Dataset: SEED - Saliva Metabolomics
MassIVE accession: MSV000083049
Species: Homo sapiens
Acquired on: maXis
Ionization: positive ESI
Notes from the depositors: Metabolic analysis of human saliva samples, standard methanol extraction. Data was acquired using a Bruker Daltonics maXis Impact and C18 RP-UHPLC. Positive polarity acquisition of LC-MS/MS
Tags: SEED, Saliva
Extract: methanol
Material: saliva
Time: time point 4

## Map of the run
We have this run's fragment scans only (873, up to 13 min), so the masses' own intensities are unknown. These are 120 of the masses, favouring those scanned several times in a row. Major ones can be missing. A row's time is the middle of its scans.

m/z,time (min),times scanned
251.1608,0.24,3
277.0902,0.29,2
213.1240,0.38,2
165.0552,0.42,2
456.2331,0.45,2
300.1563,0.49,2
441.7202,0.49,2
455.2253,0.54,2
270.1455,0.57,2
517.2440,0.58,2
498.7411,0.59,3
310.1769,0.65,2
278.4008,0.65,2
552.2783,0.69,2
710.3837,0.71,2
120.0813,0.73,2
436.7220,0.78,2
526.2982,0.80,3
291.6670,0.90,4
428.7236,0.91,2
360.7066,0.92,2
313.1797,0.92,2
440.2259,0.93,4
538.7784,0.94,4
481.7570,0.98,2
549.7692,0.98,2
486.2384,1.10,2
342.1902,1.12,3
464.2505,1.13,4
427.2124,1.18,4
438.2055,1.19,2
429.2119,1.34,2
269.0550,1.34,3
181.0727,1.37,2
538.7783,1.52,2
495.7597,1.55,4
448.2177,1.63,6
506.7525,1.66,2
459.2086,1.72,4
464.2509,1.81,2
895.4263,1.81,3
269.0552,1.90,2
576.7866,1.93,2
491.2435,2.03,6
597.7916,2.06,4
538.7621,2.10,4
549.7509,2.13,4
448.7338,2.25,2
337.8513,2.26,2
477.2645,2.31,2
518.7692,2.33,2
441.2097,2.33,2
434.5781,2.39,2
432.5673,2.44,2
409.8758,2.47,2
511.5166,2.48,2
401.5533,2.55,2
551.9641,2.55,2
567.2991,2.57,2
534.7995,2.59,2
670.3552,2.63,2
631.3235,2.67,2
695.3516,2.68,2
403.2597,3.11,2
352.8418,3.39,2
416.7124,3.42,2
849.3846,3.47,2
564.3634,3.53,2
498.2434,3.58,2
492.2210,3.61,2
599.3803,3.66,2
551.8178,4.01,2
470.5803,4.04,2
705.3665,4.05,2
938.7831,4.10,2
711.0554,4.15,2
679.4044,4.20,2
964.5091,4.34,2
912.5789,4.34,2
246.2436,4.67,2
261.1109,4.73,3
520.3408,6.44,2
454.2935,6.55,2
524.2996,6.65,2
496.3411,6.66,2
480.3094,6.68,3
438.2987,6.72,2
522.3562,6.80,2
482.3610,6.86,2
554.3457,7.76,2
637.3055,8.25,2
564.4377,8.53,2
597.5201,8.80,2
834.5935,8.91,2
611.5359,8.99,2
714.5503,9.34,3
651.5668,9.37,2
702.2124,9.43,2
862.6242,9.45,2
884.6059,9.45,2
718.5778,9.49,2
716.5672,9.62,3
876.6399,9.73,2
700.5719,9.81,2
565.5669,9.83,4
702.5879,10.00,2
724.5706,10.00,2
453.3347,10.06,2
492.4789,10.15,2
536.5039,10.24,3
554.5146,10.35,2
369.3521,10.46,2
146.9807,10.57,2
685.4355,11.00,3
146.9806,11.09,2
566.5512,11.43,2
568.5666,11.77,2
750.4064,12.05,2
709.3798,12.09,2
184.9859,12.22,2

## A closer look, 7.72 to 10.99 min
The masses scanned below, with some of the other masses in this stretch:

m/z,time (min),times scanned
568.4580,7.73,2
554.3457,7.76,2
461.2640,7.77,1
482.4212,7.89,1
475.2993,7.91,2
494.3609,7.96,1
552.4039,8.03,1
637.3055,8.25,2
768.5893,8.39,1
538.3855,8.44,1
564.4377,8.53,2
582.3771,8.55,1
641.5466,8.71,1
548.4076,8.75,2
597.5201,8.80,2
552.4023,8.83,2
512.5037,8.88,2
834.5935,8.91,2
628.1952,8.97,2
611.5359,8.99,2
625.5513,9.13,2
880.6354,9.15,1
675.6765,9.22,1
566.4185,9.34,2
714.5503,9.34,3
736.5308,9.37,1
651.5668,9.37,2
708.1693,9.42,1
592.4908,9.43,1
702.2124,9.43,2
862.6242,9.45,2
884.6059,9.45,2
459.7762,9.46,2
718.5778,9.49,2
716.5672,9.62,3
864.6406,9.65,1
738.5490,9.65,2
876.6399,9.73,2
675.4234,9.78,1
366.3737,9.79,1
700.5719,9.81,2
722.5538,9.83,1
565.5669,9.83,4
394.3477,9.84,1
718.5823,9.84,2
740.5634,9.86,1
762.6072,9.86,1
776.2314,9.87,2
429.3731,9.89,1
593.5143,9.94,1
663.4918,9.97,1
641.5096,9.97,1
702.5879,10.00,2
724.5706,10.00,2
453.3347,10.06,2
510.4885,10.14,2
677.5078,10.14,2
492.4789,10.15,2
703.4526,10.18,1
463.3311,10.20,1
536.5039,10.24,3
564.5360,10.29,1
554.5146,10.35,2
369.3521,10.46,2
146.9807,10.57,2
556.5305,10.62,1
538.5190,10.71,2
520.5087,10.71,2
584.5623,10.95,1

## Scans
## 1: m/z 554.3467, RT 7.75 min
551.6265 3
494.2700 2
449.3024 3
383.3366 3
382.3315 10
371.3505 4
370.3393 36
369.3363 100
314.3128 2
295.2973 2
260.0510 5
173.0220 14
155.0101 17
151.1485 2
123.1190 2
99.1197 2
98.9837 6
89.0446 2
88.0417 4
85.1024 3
Ion formula C26H53NO9P+; adduct and structure open. Class: Glycerophospholipids.
Peaks: 98.9837 H4O4P+; 155.0101 C3H8O5P+; 173.0220 C3H10O6P+; 369.3363 C23H45O3+; 382.3315 C23H44NO3+

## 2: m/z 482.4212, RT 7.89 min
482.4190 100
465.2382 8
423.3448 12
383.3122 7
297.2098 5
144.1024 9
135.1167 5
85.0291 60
Fragments are those of a acylcarnitine. Mass fits CAR 22:1, C29H55NO4, as [M+H]+. The chain is known only by its carbons and double bonds.
Peaks: 85.0291 C4H5O2+; 135.1167 C10H15+; 144.1024 C7H14NO2+; 482.4190 C29H56NO4+ precursor

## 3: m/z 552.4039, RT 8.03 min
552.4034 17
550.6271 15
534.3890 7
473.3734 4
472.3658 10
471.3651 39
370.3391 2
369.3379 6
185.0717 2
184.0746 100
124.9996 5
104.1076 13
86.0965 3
Level 3: LPC 20:0 | C28H58NO7P | [M+H]+. The spectrum gives chain length, not branching or attachment site.
Peaks: 104.1076 C5H14NO+; 124.9996 C2H6O4P+; 184.0746 C5H15NO4P+; 369.3379 C23H45O3+; 471.3651 C27H52O4P+; 552.4034 C28H59NO7P+ precursor

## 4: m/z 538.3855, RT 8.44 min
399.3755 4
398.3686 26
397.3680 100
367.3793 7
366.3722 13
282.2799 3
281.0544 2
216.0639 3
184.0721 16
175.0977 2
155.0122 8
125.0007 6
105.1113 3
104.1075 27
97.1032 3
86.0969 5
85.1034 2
Ion formula C27H57NO7P+; adduct and structure open. Class: Glycerophospholipids.
Peaks: 86.0969 C5H12N+; 104.1075 C5H14NO+; 125.0007 C2H6O4P+; 155.0122 C3H8O5P+; 366.3722 C24H48NO+; 397.3680 C25H49O3+

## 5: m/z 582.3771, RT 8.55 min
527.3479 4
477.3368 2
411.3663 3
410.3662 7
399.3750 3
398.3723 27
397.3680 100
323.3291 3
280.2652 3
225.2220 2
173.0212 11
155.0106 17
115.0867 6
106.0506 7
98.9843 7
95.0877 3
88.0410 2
Ion formula C28H57NO9P+; adduct and structure open. Class: Glycerophospholipids.
Peaks: 98.9843 H4O4P+; 106.0506 C3H8NO3+; 155.0106 C3H8O5P+; 173.0212 C3H10O6P+; 397.3680 C25H49O3+; 410.3662 C25H48NO3+

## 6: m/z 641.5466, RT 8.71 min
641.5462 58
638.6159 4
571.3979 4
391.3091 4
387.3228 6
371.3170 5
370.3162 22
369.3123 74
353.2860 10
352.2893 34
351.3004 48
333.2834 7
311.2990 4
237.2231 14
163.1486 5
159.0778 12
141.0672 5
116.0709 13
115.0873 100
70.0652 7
Ion C37H73N2O6+, likely [M+H]+ of C37H72N2O6; structure open. Class: Carboxylic acids and derivatives.
Peaks: 70.0652 C4H8N+; 115.0873 C5H11N2O+; 116.0709 C5H10NO2+; 141.0672 C6H9N2O2+; 159.0778 C6H11N2O3+; 163.1486 C12H19+; 237.2231 C16H29O+; 351.3004 C21H39N2O2+; 352.2893 C24H36N2+•; 369.3123 C21H41N2O3+; 387.3228 C21H43N2O4+; 641.5462 C37H73N2O6+ precursor
Possible structures for C37H72N2O6 [M+H]+ (probability): CCCCCCCCCCCCCC(O)CC(=O)OC(CCCCCCCCCCCCC)CC(=O)NC(CCCN)C(=O)O (in silico): 0.12; CC(C)CCCCCCCCCCC(O)CC(=O)OC(CCCCCCCCCCC(C)C)CC(=O)NC(CCCN)C(=O)O (in silico): 0.05; other: 0.83

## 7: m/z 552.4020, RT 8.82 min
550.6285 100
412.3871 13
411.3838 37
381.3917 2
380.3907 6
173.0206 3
[M+H]+ of LPE 23:0, C28H58NO7P (rule-based lipid annotation). Branching and the place of the chain on the backbone are not determined.
Peaks: 380.3907 C25H50NO+; 411.3838 C26H51O3+

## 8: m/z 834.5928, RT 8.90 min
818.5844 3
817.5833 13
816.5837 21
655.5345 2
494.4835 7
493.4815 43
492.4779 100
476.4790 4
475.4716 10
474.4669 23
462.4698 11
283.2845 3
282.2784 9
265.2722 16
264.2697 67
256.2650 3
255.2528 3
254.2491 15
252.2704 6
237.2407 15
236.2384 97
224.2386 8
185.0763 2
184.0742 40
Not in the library, but it fragments like Hex2Cer 34:1;O2 offset by -28.0313 = -C2H4. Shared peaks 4, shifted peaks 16. Likely C44H83NO13, observed as [M+H]+. Probably C2H4 fewer (chain two carbons shorter); the site is not known. The scaffold is a hypothesis.
Peaks: 224.2386 C15H30N+; 236.2384 C16H30N+; 252.2704 C17H34N+; 254.2491 C16H32NO+; 256.2650 C16H34NO+; 264.2697 C18H34N+; 462.4698 C31H60NO+; 474.4669 C32H60NO+; 492.4779 C32H62NO2+; 655.5345 C42H71O5+; 816.5837 C44H82NO12+ (H2O lost)

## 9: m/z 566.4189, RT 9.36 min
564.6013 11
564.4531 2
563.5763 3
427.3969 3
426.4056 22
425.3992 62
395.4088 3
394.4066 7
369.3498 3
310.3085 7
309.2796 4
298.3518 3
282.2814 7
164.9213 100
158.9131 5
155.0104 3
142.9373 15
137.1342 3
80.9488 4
Lipid: LPE 24:0 (C29H60NO7P, [M+H]+). The spectrum gives chain length, not branching or attachment site.
Peaks: 282.2814 C18H36NO+; 394.4066 C26H52NO+; 425.3992 C27H53O3+

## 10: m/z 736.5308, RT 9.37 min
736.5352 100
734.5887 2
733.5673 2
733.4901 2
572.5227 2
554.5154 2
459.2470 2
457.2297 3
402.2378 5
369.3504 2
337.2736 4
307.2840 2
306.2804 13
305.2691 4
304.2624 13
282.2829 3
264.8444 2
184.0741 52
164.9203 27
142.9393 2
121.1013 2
[M+H]+ of PC O-34:6, C42H74NO7P (rule-based lipid annotation).
Peaks: 184.0741 C5H15NO4P+; 305.2691 C17H37O4+; 306.2804 C20H36NO+; 337.2736 C21H37O3+; 554.5154 C34H68NO4+; 736.5352 C42H75NO7P+ precursor

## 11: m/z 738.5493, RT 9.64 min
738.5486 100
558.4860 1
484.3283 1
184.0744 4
Ion C42H77NO7P+, likely [M+H]+ of C42H76NO7P; structure open. Class: Glycerophospholipids. A better scan would help confirm this.
Peaks: 184.0744 C5H15NO4P+; 738.5486 C42H77NO7P+ precursor

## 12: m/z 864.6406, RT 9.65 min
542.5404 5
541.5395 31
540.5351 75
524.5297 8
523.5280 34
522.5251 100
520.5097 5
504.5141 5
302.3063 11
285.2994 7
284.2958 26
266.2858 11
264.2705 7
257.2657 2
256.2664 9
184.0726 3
A weak lead: Hex2Cer 34:0;O2, C46H89NO13, [M+H]+.
Peaks: 256.2664 C16H34NO+; 264.2705 C18H34N+; 266.2858 C18H36N+; 284.2958 C18H38NO+; 302.3063 C18H40NO2+; 504.5141 C34H66NO+; 520.5097 C34H66NO2+; 522.5251 C34H68NO2+; 540.5351 C34H70NO3+

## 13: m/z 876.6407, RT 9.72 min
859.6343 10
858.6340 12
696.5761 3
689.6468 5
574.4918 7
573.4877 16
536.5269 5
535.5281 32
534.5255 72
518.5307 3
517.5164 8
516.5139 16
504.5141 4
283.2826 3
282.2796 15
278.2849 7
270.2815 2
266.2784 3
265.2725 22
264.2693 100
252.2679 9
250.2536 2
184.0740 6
A weak lead: Hex2Cer 35:1;O2, C47H89NO13, [M+H]+.
Peaks: 264.2693 C18H34N+; 278.2849 C19H36N+; 282.2796 C18H36NO+; 504.5141 C34H66NO+; 516.5139 C35H66NO+; 534.5255 C35H68NO2+; 689.6468 C45H85O4+; 858.6340 C47H88NO12+ (H2O lost)

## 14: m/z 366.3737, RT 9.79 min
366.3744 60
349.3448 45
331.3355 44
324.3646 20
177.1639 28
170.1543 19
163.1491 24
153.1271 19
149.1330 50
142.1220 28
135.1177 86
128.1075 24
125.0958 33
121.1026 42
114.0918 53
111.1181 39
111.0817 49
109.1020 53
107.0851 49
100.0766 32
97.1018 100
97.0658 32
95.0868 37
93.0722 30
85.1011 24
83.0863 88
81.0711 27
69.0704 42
A weak lead: FA 24:1 amide, C24H47NO, [M+H]+.
Peaks: 69.0704 C5H9+; 81.0711 C6H9+; 83.0863 C6H11+; 85.1011 C6H13+; 95.0868 C7H11+; 97.0658 C6H9O+; 97.1018 C7H13+; 100.0766 C5H10NO+; 107.0851 C8H11+; 109.1020 C8H13+; 111.0817 C7H11O+; 111.1181 C8H15+; 114.0918 C6H12NO+; 121.1026 C9H13+; 125.0958 C8H13O+; 128.1075 C7H14NO+; 135.1177 C10H15+; 149.1330 C11H17+; 153.1271 C10H17O+; 163.1491 C12H19+; 170.1543 C10H20NO+; 177.1639 C13H21+; 324.3646 C22H46N+ (C2H2O lost); 331.3355 C24H43+ (H2O + NH3 lost); 366.3744 C24H48NO+ precursor

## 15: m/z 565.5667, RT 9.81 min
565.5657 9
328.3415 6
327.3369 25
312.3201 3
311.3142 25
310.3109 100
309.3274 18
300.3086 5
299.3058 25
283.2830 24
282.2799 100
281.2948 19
[M+H]+ of C36H72N2O2; probably N-[2-(hexadecanoylamino)ethyl]octadecanamide, CCCCCCCCCCCCCCCCCC(=O)NCCNC(=O)CCCCCCCCCCCCCCC or a near isomer.
Peaks: 281.2948 C18H37N2+; 282.2799 C18H36NO+; 299.3058 C18H39N2O+; 309.3274 C20H41N2+; 310.3109 C20H40NO+; 327.3369 C20H43N2O+; 565.5657 C36H73N2O2+ precursor

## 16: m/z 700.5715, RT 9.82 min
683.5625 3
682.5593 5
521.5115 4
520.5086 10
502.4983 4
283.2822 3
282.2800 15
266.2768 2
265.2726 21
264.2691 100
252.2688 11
[M+H]+ of HexCer 18:1;O2/16:0, C40H77NO8 (rule-based lipid annotation).
Peaks: 252.2688 C17H34N+; 264.2691 C18H34N+; 282.2800 C18H36NO+; 502.4983 C34H64NO+; 520.5086 C34H66NO2+

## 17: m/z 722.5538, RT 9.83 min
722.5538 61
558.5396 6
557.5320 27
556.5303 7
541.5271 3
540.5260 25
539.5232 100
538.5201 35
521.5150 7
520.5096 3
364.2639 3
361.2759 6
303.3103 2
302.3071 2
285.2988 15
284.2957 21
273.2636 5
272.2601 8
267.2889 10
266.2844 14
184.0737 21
Appears at about the same time as scan 16, and together they fit one molecule, C40H77NO8, as [M+H]+ there and [M+Na]+ here. A weak lead: HexCer 34:1;O2, C40H77NO8, [M+Na]+. This ion alone may not settle the call.
Peaks: 266.2844 C18H36N+; 272.2601 C16H34NO2+; 284.2957 C18H38NO+; 361.2759 C23H37O3+; 538.5201 C34H68NO3+; 539.5232 C38H67O+; 556.5303 C34H70NO4+; 722.5538 C40H77NNaO8+ precursor

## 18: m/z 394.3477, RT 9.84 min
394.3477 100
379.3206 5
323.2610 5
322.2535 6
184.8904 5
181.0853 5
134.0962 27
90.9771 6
Tentatively DODPA, CC(C)(C)CC(C)(C)c1ccc(Nc2ccc(C(C)(C)CC(C)(C)C)cc2)cc1 (C28H43N, [M+H]+). Class: Benzene and substituted derivatives.
Peaks: 134.0962 C9H12N+; 322.2535 C23H32N+ (C5H12 lost); 323.2610 C23H33N+•; 394.3477 C28H44N+ precursor
Possible structures for C28H43N [M+H]+ (probability): DODPA, CC(C)(C)CC(C)(C)c1ccc(Nc2ccc(C(C)(C)CC(C)(C)C)cc2)cc1: 0.58; CCCCCC(C)(C)c1ccc(Nc2ccc(C(C)(C)CCCCC)cc2)cc1: 0.19; CCCC(C)C(C)(C)c1ccc(Nc2ccc(C(C)(C)C(C)CCC)cc2)cc1: 0.03; CCC(C)(C)C(C)(C)c1ccc(Nc2ccc(C(C)(C)C(C)(C)CC)cc2)cc1: 0.03; other: 0.17

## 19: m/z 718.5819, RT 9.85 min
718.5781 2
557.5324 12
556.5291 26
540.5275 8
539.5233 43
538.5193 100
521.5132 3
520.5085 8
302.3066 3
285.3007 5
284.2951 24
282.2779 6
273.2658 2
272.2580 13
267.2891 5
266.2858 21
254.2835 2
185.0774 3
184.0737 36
Precursor loses C6H10O5 to 556.5291, C6H12O6 to 538.5193.

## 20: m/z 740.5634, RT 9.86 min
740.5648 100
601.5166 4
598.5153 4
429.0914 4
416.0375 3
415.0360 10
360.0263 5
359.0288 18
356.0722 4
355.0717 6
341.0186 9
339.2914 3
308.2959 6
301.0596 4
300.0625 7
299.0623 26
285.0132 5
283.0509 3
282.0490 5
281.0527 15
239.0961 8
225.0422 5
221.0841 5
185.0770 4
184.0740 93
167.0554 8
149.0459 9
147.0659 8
[M+H]+ of PC O-34:4, C42H78NO7P (rule-based lipid annotation). Sum composition; the individual chains are not resolved.
Peaks: 147.0659 C6H11O4+; 184.0740 C5H15NO4P+; 300.0625 C12H15NO6P+; 308.2959 C20H38NO+; 740.5648 C42H79NO7P+ precursor

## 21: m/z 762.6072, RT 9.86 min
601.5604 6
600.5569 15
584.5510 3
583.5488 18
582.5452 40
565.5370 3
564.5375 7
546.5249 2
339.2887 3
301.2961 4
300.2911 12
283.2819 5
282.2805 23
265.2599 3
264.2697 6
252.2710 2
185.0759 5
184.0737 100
Precursor loses C6H10O5 to 600.5569, C6H12O6 to 582.5452.

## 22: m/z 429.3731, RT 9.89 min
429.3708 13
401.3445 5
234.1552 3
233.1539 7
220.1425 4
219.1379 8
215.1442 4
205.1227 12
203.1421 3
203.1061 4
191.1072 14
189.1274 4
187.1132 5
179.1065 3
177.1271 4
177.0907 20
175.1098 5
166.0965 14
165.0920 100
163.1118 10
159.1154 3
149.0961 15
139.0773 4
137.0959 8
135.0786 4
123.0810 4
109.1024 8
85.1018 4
Ion C29H49O2+, likely [M+H]+ of C29H48O2; structure open. Class: Prenol lipids.
Peaks: 109.1024 C8H13+; 137.0959 C9H13O+; 149.0961 C10H13O+; 163.1118 C11H15O+; 165.0920 C10H13O2+; 177.0907 C11H13O2+; 177.1271 C12H17O+; 187.1132 C13H15O+; 191.1072 C12H15O2+; 205.1227 C13H17O2+; 219.1379 C14H19O2+; 233.1539 C15H21O2+; 401.3445 C27H45O2+ (C2H4 lost); 429.3708 C29H49O2+ precursor

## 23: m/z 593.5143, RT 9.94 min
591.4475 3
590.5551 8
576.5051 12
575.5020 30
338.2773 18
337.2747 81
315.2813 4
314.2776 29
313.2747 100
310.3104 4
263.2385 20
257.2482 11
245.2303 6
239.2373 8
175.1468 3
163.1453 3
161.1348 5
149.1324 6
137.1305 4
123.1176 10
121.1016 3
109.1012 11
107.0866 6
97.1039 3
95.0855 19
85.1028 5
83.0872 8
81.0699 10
Best ion formula, uncertain: C37H69O5+.
Peaks: 81.0699 C6H9+; 95.0855 C7H11+; 107.0866 C8H11+; 109.1012 C8H13+; 123.1176 C9H15+; 149.1324 C11H17+; 239.2373 C16H31O+; 257.2482 C16H33O2+; 263.2385 C18H31O+; 313.2747 C19H37O3+; 337.2747 C21H37O3+; 575.5020 C37H67O4+ (H2O lost)

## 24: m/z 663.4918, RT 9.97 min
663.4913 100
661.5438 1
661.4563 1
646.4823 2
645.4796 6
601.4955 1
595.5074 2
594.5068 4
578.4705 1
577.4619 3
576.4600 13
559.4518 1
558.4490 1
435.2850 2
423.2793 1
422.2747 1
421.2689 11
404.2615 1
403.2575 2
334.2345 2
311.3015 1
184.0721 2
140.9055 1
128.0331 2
[M+Na]+ of C36H68N2O7; a weak lead is Topostin D (D640), CCCCCCCCCCCCCC(CC(=O)NCC(=O)NC(CO)C(=O)O)OC(=O)CCCCCCCCCCCC(C)C or something close to it. Class: Carboxylic acids and derivatives.
Peaks: 128.0331 C3H7NNaO3+; 334.2345 C18H33NNaO3+; 403.2575 C21H36N2NaO4+; 421.2689 C21H38N2NaO5+; 435.2850 C22H40N2NaO5+; 558.4490 C33H61NNaO4+; 559.4518 C34H59N2O4+; 576.4600 C33H63NNaO5+ (C3H5NO2 lost); 578.4705 C34H62N2O5+•; 601.4955 C35H66N2NaO4+ (CH2O3 lost); 645.4796 C36H66N2NaO6+ (H2O lost); 663.4913 C36H68N2NaO7+ precursor

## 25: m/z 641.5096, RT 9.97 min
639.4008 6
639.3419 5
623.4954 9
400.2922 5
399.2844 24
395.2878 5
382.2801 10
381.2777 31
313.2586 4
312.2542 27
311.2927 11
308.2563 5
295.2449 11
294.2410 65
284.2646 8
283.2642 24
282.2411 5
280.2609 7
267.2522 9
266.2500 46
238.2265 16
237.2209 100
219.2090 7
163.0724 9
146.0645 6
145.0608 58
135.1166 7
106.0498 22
Appears at about the same time as scan 24, and the two masses fit one molecule, C36H68N2O7, as [M+Na]+ there and [M+H]+ here. The ion is then C36H69N2O7+.
Peaks: 106.0498 C3H8NO3+; 135.1166 C10H15+; 145.0608 C5H9N2O3+; 163.0724 C5H11N2O4+; 219.2090 C11H27N2O2+; 237.2209 C16H29O+; 266.2500 C17H32NO+; 283.2642 C18H35O2+; 312.2542 C18H34NO3+; 381.2777 C21H37N2O4+; 399.2844 C21H39N2O5+
Possible structures for C36H68N2O7 [M+H]+ (probability): Topostin D (D640), CCCCCCCCCCCCCC(CC(=O)NCC(=O)NC(CO)C(=O)O)OC(=O)CCCCCCCCCCCC(C)C: 0.21; CC(C)CCCCCCCCCCCC(=O)OC(CCCCCCCCCCC(C)C)CC(=O)NCC(=O)NC(CO)C(=O)O: 0.20; NAGlySer 15:0/16:0, CCCCCCCCCCCCCCC(=O)OC(CCCCCCCC)CCCCCCC(=O)NCC(=O)NC(CO)C(=O)O: 0.13; other: 0.46

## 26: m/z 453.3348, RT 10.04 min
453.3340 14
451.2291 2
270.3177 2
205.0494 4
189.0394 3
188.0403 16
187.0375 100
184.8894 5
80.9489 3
Best ion formula, uncertain: C28H46NaO3+.
Peaks: 187.0375 C9H8NaO3+; 453.3340 C28H46NaO3+ precursor
Possible structures for C28H46O3 [M+Na]+ (probability): Cc1c(O)cc2c(c1C=O)OC(C)(CCCC(C)CCCC(C)CCCC(C)C)CC2: 0.11; Cc1cc(O)c(C=O)c2c1OC(C)(CCCC(C)CCCC(C)CCCC(C)C)CC2: 0.10; CC(=O)c1c(O)ccc2c1OC(C)(CCCC(C)CCCC(C)CCCC(C)C)CC2: 0.06; CC(=O)c1cc2c(cc1O)OC(C)(CCCC(C)CCCC(C)CCCC(C)C)CC2: 0.04; other: 0.69

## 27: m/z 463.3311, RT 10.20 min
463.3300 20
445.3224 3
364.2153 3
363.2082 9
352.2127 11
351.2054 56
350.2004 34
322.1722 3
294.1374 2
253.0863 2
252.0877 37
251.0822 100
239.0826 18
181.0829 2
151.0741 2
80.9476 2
Formula candidates: C28H44N2NaO2+, score 0.12.

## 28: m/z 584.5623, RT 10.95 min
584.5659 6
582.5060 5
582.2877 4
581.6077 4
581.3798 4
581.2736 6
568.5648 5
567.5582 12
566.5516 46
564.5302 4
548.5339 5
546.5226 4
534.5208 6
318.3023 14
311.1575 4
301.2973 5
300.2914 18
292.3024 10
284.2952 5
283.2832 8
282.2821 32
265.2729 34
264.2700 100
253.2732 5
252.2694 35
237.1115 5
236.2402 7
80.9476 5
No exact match. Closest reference: Cer 36:1;O2 ([M+H]+ 566.5507), shifted by +18.0106 (+H2O). 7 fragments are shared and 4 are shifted. That gives C36H74NO4+. Treat the relationship as a lead only.
Peaks: 252.2694 C17H34N+; 264.2700 C18H34N+; 282.2821 C18H36NO+; 284.2952 C18H38NO+; 300.2914 C18H38NO2+; 566.5516 C36H72NO3+ (H2O lost); 584.5659 C36H74NO4+ precursor

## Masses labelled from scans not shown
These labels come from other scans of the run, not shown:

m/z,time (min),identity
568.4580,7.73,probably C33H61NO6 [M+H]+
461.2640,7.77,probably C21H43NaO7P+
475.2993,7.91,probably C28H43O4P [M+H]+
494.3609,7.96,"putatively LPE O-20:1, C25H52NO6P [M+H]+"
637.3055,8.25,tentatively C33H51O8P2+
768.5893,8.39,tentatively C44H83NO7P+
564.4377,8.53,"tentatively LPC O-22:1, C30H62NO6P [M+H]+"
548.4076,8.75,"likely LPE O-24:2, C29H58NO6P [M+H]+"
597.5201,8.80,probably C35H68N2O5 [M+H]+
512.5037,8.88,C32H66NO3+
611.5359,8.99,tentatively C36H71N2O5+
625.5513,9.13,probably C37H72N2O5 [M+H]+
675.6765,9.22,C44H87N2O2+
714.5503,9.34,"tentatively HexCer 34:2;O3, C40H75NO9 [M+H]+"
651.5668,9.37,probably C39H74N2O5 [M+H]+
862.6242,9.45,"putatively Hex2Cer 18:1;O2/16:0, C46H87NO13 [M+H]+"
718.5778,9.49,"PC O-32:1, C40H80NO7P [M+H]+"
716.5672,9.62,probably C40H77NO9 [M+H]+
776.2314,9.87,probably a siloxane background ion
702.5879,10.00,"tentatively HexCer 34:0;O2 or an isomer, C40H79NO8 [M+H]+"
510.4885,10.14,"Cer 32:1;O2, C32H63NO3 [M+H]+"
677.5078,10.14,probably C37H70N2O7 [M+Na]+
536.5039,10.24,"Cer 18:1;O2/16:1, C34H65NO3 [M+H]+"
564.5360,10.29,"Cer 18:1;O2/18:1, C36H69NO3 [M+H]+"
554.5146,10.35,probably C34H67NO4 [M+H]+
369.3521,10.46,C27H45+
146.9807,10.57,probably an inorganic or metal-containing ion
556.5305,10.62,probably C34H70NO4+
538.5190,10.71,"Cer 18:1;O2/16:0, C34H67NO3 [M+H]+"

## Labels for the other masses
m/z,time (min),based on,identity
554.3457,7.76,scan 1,C26H53NO9P+
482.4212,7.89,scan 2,"CAR 22:1, C29H55NO4 [M+H]+"
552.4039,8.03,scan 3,"LPC 20:0, C28H58NO7P [M+H]+"
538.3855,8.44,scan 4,C27H57NO7P+
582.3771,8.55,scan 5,C28H57NO9P+
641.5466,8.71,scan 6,probably C37H72N2O6 [M+H]+
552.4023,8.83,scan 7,"LPE 23:0, C28H58NO7P [M+H]+"
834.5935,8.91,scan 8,probably C44H83NO13 [M+H]+
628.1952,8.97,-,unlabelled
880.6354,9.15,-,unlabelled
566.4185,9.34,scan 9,"LPE 24:0, C29H60NO7P [M+H]+"
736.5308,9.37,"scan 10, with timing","PC O-34:6, C42H74NO7P [M+H]+, though it may just be [M+Na]+ of the molecule that gives 714.5503 (tentatively HexCer 34:2;O3)"
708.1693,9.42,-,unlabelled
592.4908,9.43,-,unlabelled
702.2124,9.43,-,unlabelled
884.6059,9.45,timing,probably [M+Na]+ of the molecule that gives 862.6242 (putatively Hex2Cer 18:1;O2/16:0)
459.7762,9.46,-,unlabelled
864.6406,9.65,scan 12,"tentatively Hex2Cer 34:0;O2, C46H89NO13 [M+H]+"
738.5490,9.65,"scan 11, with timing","probably C42H76NO7P [M+H]+, though it may just be [M+Na]+ of the molecule that gives 716.5672 (C40H77NO9)"
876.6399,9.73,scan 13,"tentatively Hex2Cer 35:1;O2, C47H89NO13 [M+H]+"
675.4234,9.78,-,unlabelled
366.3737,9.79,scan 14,"tentatively FA 24:1 amide, C24H47NO [M+H]+, usually a lab contaminant"
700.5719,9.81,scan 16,"HexCer 18:1;O2/16:0, C40H77NO8 [M+H]+"
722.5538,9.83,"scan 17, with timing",probably [M+Na]+ of the molecule that gives 700.5719 (HexCer 18:1;O2/16:0)
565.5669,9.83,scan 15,"likely N-[2-(hexadecanoylamino)ethyl]octadecanamide or an isomer, C36H72N2O2 [M+H]+, usually a lab contaminant"
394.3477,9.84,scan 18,"tentatively DODPA, C28H43N [M+H]+, usually a lab contaminant"
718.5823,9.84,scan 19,unlabelled
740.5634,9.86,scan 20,"PC O-34:4, C42H78NO7P [M+H]+"
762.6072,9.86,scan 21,unlabelled
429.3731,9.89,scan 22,probably C29H48O2 [M+H]+
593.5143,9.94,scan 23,tentatively C37H69O5+
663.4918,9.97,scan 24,"tentatively Topostin D (D640) or an isomer, C36H68N2O7 [M+Na]+"
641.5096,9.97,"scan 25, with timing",probably [M+H]+ of the molecule that gives 663.4918 (tentatively Topostin D (D640) or an isomer)
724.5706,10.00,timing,probably [M+Na]+ of the molecule that gives 702.5879 (tentatively HexCer 34:0;O2 or an isomer)
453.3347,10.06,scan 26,tentatively C28H46NaO3+
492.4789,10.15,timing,probably [M+H-H2O]+ of the molecule that gives 510.4885 (Cer 32:1;O2)
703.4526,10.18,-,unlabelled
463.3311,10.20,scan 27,unlabelled
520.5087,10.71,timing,probably [M+H-H2O]+ of the molecule that gives 538.5190 (Cer 18:1;O2/16:0)
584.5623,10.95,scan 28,C36H74NO4+

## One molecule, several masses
- At 9.45 min, 2 masses probably come from one molecule, putatively Hex2Cer 18:1;O2/16:0 (C46H87NO13): 862.6242 [M+H]+ and 884.6059 [M+Na]+.
- At 9.81 min, 2 masses probably come from one molecule, HexCer 18:1;O2/16:0 (C40H77NO8): 700.5719 [M+H]+ and 722.5538 [M+Na]+.
- At 9.97 min, 2 masses probably come from one molecule, tentatively Topostin D (D640) or an isomer (C36H68N2O7): 663.4918 [M+Na]+ and 641.5096 [M+H]+.
- At 10.00 min, 2 masses probably come from one molecule, tentatively HexCer 34:0;O2 or an isomer (C40H79NO8): 702.5879 [M+H]+ and 724.5706 [M+Na]+.
- At 10.14 min, 2 masses probably come from one molecule, Cer 32:1;O2 (C32H63NO3): 510.4885 [M+H]+ and 492.4789 [M+H-H2O]+.
- At 10.71 min, 2 masses probably come from one molecule, Cer 18:1;O2/16:0 (C34H67NO3): 538.5190 [M+H]+ and 520.5087 [M+H-H2O]+.